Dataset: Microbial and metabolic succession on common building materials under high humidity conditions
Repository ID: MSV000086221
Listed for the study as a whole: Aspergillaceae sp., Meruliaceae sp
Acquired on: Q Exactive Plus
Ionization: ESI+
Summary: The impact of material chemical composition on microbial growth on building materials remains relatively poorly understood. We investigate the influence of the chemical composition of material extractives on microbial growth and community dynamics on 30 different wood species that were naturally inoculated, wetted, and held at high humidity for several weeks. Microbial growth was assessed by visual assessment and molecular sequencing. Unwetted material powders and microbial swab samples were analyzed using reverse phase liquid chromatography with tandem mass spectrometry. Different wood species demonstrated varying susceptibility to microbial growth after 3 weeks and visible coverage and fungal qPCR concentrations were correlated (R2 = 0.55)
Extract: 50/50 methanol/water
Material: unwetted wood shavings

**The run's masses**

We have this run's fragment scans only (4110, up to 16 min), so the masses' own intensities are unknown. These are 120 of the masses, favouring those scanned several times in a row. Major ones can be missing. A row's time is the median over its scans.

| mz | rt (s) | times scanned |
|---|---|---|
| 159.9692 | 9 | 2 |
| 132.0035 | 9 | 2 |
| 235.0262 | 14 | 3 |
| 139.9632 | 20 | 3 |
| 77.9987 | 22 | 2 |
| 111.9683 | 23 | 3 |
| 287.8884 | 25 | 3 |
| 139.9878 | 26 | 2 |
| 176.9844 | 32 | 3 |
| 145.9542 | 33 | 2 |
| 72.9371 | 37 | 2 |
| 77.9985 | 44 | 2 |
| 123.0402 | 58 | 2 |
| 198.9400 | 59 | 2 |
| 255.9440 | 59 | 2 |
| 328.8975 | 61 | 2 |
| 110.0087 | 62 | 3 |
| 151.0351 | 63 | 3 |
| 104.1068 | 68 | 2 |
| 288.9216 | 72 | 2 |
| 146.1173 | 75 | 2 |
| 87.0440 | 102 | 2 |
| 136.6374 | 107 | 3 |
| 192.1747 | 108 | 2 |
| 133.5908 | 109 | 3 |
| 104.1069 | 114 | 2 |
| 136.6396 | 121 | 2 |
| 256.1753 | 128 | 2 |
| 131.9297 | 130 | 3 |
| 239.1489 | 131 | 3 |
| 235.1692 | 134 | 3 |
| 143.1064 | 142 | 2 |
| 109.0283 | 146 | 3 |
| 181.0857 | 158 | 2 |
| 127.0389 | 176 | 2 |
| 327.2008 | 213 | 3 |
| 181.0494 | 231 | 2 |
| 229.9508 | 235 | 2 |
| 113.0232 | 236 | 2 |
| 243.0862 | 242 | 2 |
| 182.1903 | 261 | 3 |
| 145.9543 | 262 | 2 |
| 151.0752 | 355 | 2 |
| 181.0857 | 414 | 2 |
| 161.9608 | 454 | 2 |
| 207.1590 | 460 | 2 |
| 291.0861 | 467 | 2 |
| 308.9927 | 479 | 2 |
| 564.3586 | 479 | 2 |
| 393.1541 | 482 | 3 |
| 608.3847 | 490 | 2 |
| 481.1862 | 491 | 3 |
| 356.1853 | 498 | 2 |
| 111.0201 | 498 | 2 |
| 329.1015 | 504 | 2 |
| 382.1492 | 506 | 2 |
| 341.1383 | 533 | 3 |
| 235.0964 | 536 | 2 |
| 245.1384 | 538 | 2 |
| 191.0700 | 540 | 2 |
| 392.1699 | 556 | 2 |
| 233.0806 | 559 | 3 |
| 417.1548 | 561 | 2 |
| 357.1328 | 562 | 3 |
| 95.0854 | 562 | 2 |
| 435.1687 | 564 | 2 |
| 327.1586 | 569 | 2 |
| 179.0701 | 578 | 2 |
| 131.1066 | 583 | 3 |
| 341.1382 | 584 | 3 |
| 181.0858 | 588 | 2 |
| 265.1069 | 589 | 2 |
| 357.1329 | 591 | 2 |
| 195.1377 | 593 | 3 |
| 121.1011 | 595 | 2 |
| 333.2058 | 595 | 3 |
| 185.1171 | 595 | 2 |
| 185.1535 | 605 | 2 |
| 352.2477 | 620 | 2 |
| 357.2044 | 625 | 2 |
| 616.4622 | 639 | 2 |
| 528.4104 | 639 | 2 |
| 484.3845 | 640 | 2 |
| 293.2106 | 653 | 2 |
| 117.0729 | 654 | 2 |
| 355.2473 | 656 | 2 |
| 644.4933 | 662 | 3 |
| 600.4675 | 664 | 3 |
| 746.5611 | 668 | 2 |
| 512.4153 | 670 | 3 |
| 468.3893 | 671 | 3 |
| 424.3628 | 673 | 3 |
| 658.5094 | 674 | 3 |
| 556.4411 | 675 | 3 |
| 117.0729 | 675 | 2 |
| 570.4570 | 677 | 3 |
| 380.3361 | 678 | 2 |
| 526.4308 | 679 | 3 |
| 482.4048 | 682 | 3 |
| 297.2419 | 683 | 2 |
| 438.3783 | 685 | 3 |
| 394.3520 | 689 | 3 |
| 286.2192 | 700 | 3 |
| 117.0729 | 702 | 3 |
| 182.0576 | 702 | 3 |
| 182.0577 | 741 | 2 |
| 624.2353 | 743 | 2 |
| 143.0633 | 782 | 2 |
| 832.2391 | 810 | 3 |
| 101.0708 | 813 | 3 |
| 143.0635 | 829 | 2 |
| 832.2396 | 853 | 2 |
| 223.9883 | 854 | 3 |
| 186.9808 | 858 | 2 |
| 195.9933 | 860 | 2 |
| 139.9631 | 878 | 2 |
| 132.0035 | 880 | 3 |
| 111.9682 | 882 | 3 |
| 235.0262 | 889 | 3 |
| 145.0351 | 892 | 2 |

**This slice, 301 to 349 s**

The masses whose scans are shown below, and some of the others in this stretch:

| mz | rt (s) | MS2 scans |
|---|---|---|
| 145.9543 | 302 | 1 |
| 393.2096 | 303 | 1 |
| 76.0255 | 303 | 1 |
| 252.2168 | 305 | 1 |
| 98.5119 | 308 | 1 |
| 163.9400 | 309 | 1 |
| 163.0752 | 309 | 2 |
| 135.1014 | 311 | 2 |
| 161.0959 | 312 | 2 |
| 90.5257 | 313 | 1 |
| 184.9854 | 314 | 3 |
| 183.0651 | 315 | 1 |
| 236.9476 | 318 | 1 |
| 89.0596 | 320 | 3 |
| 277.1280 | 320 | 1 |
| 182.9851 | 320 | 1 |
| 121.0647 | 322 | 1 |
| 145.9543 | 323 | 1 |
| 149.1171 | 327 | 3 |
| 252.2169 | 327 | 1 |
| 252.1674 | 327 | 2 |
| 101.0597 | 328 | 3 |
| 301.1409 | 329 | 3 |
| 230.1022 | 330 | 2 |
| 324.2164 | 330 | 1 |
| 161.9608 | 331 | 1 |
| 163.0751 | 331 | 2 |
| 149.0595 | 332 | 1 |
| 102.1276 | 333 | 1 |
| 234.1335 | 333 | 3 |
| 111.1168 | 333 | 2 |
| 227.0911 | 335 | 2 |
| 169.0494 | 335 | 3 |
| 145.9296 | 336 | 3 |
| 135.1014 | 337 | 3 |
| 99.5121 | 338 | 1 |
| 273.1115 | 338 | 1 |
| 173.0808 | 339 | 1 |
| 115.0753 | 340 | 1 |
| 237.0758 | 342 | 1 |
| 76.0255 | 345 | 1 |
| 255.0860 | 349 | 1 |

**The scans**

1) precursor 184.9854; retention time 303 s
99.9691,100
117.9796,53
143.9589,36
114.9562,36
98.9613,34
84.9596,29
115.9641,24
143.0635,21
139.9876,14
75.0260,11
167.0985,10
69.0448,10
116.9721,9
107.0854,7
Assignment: Likely inorganic or metal-containing ion.

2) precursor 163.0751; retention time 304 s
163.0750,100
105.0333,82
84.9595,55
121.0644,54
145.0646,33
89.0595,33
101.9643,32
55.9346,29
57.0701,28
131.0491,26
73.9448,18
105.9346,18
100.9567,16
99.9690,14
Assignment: C10H11O2+; most likely C10H10O2 as [M+H]+. No structure assigned.

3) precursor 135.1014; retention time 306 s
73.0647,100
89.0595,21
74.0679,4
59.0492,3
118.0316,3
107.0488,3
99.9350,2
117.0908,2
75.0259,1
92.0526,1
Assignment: Likely 2-(2-Ethoxyethoxy)ethanol, CCOCCOCCO (C6H14O3, [M+H]+). Class: Organooxygen compounds.
Fragment ions: m/z 73.0647 C4H9O+ (piece *CCOCC); m/z 89.0595 C4H9O2+
Structure candidates for C6H14O3 [M+H]+, most likely first: 2-(2-Ethoxyethoxy)ethanol, CCOCCOCCO, p=80%; none of these, p=20%

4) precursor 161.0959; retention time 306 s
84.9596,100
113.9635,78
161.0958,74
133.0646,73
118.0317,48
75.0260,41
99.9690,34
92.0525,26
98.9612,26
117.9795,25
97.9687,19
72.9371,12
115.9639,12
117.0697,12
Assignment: Ion formula probably C11H13O+. Possibly formed in the source. Much of the strong signal is not assigned to this ion.

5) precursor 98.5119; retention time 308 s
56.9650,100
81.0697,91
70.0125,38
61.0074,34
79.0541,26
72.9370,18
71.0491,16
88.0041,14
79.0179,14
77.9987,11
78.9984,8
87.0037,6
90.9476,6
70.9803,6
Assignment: No formula scored well. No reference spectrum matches.

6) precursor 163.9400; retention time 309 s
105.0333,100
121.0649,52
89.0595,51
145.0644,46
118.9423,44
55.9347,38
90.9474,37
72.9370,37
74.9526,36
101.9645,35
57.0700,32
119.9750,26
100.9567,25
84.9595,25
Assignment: Likely inorganic or metal-containing ion.

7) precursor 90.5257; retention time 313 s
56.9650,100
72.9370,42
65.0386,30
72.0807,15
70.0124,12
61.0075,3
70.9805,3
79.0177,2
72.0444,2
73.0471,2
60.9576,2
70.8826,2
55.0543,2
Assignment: No formula scored well. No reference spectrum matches.

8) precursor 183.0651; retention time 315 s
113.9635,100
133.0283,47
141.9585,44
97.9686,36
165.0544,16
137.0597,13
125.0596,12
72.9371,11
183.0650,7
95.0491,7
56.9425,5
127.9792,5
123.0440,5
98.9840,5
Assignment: C9H11O4+; most likely C9H10O4 as [M+H]+. No structure assigned. Much of the strong signal is not assigned to this ion.

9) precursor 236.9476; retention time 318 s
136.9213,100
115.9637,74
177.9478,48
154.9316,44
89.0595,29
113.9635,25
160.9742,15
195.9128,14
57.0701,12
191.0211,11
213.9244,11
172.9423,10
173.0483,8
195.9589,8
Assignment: Likely inorganic or metal-containing ion.

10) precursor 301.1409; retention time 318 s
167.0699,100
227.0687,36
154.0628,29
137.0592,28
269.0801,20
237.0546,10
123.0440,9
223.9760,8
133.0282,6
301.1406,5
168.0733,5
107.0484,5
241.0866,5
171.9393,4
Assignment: Ion formula probably C16H22NaO4+.
Fragment ions: m/z 107.0484 C7H7O+; m/z 123.0440 C7H7O2+; m/z 133.0282 C8H5O2+; m/z 137.0592 C8H9O2+; m/z 154.0628 C8H10O3+•; m/z 167.0699 C9H11O3+; m/z 227.0687 C12H12NaO3+; m/z 301.1406 precursor

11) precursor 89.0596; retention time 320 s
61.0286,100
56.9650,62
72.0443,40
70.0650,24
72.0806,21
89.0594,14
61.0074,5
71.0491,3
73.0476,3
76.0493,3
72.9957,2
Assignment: Precursor loses C2H4 to 61.0286. Small ions: 61.0286 C2H5O2+. No formula scored well. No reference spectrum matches.

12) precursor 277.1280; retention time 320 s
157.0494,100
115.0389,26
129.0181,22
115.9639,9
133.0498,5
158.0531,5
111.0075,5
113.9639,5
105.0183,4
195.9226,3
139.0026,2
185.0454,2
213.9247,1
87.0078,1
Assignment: Putatively Triethyl citrate (C12H20O7, [M+H]+): C(C(=O)OCC)C(O)(CC(=O)OCC)C(=O)OCC. Class: Organic acids and derivatives > Carboxylic acids and derivatives.
Fragment ions: m/z 87.0078 C3H3O3+; m/z 105.0183 C3H5O4+; m/z 111.0075 C5H3O3+; m/z 115.0389 C5H7O3+; m/z 129.0181 C5H5O4+; m/z 133.0498 C5H9O4+; m/z 157.0494 C7H9O4+

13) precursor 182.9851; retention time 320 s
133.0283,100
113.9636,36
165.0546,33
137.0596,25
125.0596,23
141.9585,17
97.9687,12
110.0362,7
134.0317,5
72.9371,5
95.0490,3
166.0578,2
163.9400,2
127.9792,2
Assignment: Likely inorganic or metal-containing ion. A better scan would help confirm this.

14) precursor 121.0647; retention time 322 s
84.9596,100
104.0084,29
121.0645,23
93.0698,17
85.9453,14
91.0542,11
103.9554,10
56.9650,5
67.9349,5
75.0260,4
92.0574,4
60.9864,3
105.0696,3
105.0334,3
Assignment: Ion formula probably C8H9O+. Possibly formed in the source. Much of the strong signal is not assigned to this ion.

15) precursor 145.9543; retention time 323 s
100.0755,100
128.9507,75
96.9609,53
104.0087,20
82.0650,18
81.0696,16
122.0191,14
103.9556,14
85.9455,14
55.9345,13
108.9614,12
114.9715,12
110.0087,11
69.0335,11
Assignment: Likely inorganic or metal-containing ion.

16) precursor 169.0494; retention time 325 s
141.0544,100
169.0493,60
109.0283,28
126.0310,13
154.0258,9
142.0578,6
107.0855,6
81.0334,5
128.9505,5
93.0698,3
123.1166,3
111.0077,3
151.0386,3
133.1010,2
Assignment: C8H9O4+; most likely C8H8O4 as [M+H]+. No structure assigned.
Fragment ions: m/z 81.0334 C5H5O+; m/z 109.0283 C6H5O2+; m/z 126.0310 C6H6O3+•; m/z 141.0544 C7H9O3+; m/z 169.0493 precursor

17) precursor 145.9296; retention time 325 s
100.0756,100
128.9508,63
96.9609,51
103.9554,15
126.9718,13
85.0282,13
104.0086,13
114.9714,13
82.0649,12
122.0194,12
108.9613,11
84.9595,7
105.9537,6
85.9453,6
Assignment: Likely iron adduct ion: FeC2H2O4+.

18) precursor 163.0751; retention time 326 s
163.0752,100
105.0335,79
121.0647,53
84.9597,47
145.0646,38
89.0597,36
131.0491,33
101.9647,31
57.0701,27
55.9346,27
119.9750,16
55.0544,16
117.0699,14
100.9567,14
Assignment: C10H11O2+; most likely C10H10O2 as [M+H]+. No structure assigned.

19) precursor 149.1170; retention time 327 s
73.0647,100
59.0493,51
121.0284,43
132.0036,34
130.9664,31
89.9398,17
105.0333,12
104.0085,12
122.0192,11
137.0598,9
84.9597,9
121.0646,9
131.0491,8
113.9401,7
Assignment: C7H17O3+; most likely C7H16O3 as [M+H]+. No structure assigned.

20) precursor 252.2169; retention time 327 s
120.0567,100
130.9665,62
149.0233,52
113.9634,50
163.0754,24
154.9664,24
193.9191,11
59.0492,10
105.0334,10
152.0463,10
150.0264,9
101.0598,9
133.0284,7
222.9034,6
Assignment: No formula scored well. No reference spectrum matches.

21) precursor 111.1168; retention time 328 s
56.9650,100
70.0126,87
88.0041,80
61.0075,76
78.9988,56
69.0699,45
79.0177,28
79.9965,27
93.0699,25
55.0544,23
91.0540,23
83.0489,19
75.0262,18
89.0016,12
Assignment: Ion formula probably C8H15+. Possibly formed in the source. Much of the strong signal is not assigned to this ion.

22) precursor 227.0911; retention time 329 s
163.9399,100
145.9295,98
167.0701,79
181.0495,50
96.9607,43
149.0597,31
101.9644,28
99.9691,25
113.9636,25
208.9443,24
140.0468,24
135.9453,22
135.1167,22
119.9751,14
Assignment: C11H15O5+; most likely C11H14O5 as [M+H]+. No structure assigned. Much of the strong signal is not assigned to this ion.

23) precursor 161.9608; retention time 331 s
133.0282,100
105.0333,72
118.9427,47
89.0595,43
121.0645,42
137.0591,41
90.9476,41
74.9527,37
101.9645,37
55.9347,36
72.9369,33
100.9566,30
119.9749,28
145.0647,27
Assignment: No formula scored well. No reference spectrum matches.

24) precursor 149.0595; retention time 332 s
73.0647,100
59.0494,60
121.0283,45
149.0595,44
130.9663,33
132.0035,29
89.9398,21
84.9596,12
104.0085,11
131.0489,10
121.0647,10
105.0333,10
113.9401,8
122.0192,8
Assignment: Composition C9H9O2+; not identified further.

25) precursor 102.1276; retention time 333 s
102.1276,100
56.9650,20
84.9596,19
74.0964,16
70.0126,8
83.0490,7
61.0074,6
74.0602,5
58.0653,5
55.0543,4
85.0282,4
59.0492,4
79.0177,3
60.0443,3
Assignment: Composition C6H16N+; not identified further.

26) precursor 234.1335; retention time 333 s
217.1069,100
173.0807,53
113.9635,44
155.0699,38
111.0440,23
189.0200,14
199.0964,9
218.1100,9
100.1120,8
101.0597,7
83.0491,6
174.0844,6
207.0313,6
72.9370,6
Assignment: [M+NH4]+ of C10H16O5; best candidate, uncertain: Lactone G (AA-DEG), O=C1CCCCC(=O)OCCOCCO1.
Fragment ions: m/z 83.0491 C5H7O+; m/z 101.0597 C5H9O2+; m/z 111.0440 C6H7O2+; m/z 155.0699 C8H11O3+; m/z 173.0807 C8H13O4+; m/z 199.0964 C10H15O4+; m/z 217.1069 C10H17O5+
Structure candidates for C10H16O5 [M+NH4]+, most likely first: Lactone G (AA-DEG), O=C1CCCCC(=O)OCCOCCO1, p=53%; none of these, p=47%

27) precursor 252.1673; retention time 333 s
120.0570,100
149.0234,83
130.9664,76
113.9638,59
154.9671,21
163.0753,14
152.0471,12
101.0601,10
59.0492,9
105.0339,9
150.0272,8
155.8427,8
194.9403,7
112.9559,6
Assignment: Small ions: 101.0601 C5H9O2+, 59.0492 C3H7O+. No formula scored well. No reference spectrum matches.

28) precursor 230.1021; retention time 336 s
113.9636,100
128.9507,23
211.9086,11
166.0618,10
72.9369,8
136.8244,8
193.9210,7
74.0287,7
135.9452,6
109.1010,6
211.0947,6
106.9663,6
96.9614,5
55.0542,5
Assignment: Ion formula probably C10H16NO5+. Another ion of the same compound would help confirm this. Much of the strong signal is not assigned to this ion.

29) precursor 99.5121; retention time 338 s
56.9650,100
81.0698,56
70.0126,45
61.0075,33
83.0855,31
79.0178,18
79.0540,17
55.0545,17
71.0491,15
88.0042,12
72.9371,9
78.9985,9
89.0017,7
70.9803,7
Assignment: No formula scored well. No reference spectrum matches.

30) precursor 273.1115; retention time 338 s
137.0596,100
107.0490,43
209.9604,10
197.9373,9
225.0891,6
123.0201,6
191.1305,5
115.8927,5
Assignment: Composition C16H17O4+; not identified further.
Fragment ions: m/z 107.0490 C7H7O+; m/z 137.0596 C8H9O2+

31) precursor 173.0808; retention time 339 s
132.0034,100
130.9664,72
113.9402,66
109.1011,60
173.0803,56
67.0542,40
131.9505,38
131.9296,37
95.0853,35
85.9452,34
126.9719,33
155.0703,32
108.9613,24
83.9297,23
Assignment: Ion formula probably C8H13O4+. This spectrum alone may not be enough to confirm it. Much of the strong signal is not assigned to this ion.

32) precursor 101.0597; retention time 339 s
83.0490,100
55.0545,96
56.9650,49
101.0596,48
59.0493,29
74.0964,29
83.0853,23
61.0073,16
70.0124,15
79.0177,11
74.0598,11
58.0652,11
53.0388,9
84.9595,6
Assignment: C5H9O2+; most likely C5H8O2 as [M+H]+. No structure assigned. A better scan would help confirm this.
Fragment ions: m/z 53.0388 C4H5+; m/z 55.0545 C4H7+; m/z 59.0493 C3H7O+; m/z 83.0490 C5H7O+; m/z 101.0596 precursor
Structure candidates for C5H8O2 [M+H]+, most likely first: Acetylacetone, CC(=O)CC(C)=O, p=22%; 4-Oxopentanal, CC(=O)CCC=O, p=10%; Glutaraldehyde, O=CCCCC=O, p=6%; 5-valerolactone, O=C1CCCCO1, p=6%; none of these, p=56%

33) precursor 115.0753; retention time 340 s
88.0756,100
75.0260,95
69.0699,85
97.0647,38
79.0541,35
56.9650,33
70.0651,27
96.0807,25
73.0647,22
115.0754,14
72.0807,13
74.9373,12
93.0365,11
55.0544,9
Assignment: Precursor loses H2O to 97.0647, 2 H2O to 79.0541, C2H2O to 73.0647, CH2O2 to 69.0699. Small ions: 70.0651 C4H8N+, 69.0699 C5H9+, 55.0544 C4H7+. No formula scored well. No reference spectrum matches.

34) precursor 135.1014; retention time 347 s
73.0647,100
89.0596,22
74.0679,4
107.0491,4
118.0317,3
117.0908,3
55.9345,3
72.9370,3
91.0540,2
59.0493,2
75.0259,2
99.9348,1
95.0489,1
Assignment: Likely 2-(2-Ethoxyethoxy)ethanol, CCOCCOCCO (C6H14O3, [M+H]+). Class: Organooxygen compounds.
Fragment ions: m/z 73.0647 C4H9O+ (piece *CCOCC); m/z 89.0596 C4H9O2+
Structure candidates for C6H14O3 [M+H]+, most likely first: 2-(2-Ethoxyethoxy)ethanol, CCOCCOCCO, p=80%; none of these, p=20%

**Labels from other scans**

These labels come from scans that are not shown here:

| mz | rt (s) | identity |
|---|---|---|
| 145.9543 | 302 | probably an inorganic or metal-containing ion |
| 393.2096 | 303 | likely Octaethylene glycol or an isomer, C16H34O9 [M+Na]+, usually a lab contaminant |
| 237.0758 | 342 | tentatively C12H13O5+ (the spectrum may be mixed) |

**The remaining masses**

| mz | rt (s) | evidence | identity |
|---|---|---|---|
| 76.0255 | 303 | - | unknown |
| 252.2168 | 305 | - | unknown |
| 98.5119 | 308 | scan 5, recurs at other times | unknown (perhaps background, or a peak's tail) |
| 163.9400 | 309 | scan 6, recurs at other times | probably an inorganic or metal-containing ion (perhaps background, or a peak's tail) |
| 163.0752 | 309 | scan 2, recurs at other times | probably C10H10O2 [M+H]+ (perhaps background, or a peak's tail) |
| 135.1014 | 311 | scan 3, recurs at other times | likely 2-(2-Ethoxyethoxy)ethanol, C6H14O3 [M+H]+, usually a lab contaminant (perhaps background, or a peak's tail) |
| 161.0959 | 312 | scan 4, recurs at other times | tentatively C11H13O+ (the spectrum may be mixed) (perhaps background, or a peak's tail) |
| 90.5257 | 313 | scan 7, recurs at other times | unknown (perhaps background, or a peak's tail) |
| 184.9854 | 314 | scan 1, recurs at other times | probably an inorganic or metal-containing ion (perhaps background, or a peak's tail) |
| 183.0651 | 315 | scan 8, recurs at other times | probably C9H10O4 [M+H]+ (the spectrum may be mixed) (perhaps background, or a peak's tail) |
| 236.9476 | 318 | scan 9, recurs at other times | probably an inorganic or metal-containing ion (perhaps background, or a peak's tail) |
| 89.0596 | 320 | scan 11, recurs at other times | unknown (perhaps background, or a peak's tail) |
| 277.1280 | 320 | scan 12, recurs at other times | putatively Triethyl citrate, C12H20O7 [M+H]+, usually a lab contaminant (perhaps background, or a peak's tail) |
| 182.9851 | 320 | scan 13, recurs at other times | probably an inorganic or metal-containing ion (perhaps background, or a peak's tail) |
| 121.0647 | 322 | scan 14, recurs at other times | tentatively C8H9O+ (the spectrum may be mixed) (perhaps background, or a peak's tail) |
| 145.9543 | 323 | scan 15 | probably an inorganic or metal-containing ion |
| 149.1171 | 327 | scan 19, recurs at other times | probably C7H16O3 [M+H]+ (perhaps background, or a peak's tail) |
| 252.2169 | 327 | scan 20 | unknown |
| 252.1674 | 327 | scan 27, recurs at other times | unknown (perhaps background, or a peak's tail) |
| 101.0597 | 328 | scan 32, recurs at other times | probably C5H8O2 [M+H]+ (perhaps background, or a peak's tail) |
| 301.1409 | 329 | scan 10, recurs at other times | tentatively C16H22NaO4+ (perhaps background, or a peak's tail) |
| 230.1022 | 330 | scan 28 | tentatively C10H16NO5+ (the spectrum may be mixed) |
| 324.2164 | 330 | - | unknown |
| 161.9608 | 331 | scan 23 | unknown |
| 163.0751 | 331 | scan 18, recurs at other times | probably C10H10O2 [M+H]+ (perhaps background, or a peak's tail) |
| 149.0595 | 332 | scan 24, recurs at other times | probably C9H9O2+ (perhaps background, or a peak's tail) |
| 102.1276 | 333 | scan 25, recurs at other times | probably C6H16N+ (perhaps background, or a peak's tail) |
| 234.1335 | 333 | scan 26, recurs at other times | tentatively Lactone G (AA-DEG), C10H16O5 [M+NH4]+, usually a lab contaminant (perhaps background, or a peak's tail) |
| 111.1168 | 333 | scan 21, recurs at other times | tentatively C8H15+ (the spectrum may be mixed) (perhaps background, or a peak's tail) |
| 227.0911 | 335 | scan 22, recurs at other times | probably C11H14O5 [M+H]+ (the spectrum may be mixed) (perhaps background, or a peak's tail) |
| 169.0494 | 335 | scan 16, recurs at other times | probably C8H8O4 [M+H]+ (perhaps background, or a peak's tail) |
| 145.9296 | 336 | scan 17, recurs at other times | probably an iron adduct ion (perhaps background, or a peak's tail) |
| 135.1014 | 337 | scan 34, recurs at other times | likely 2-(2-Ethoxyethoxy)ethanol, C6H14O3 [M+H]+, usually a lab contaminant (perhaps background, or a peak's tail) |
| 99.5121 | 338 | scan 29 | unknown |
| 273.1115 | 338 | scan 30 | C16H17O4+ |
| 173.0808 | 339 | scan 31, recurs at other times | tentatively C8H13O4+ (the spectrum may be mixed) (perhaps background, or a peak's tail) |
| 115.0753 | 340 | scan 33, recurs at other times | unknown (perhaps background, or a peak's tail) |
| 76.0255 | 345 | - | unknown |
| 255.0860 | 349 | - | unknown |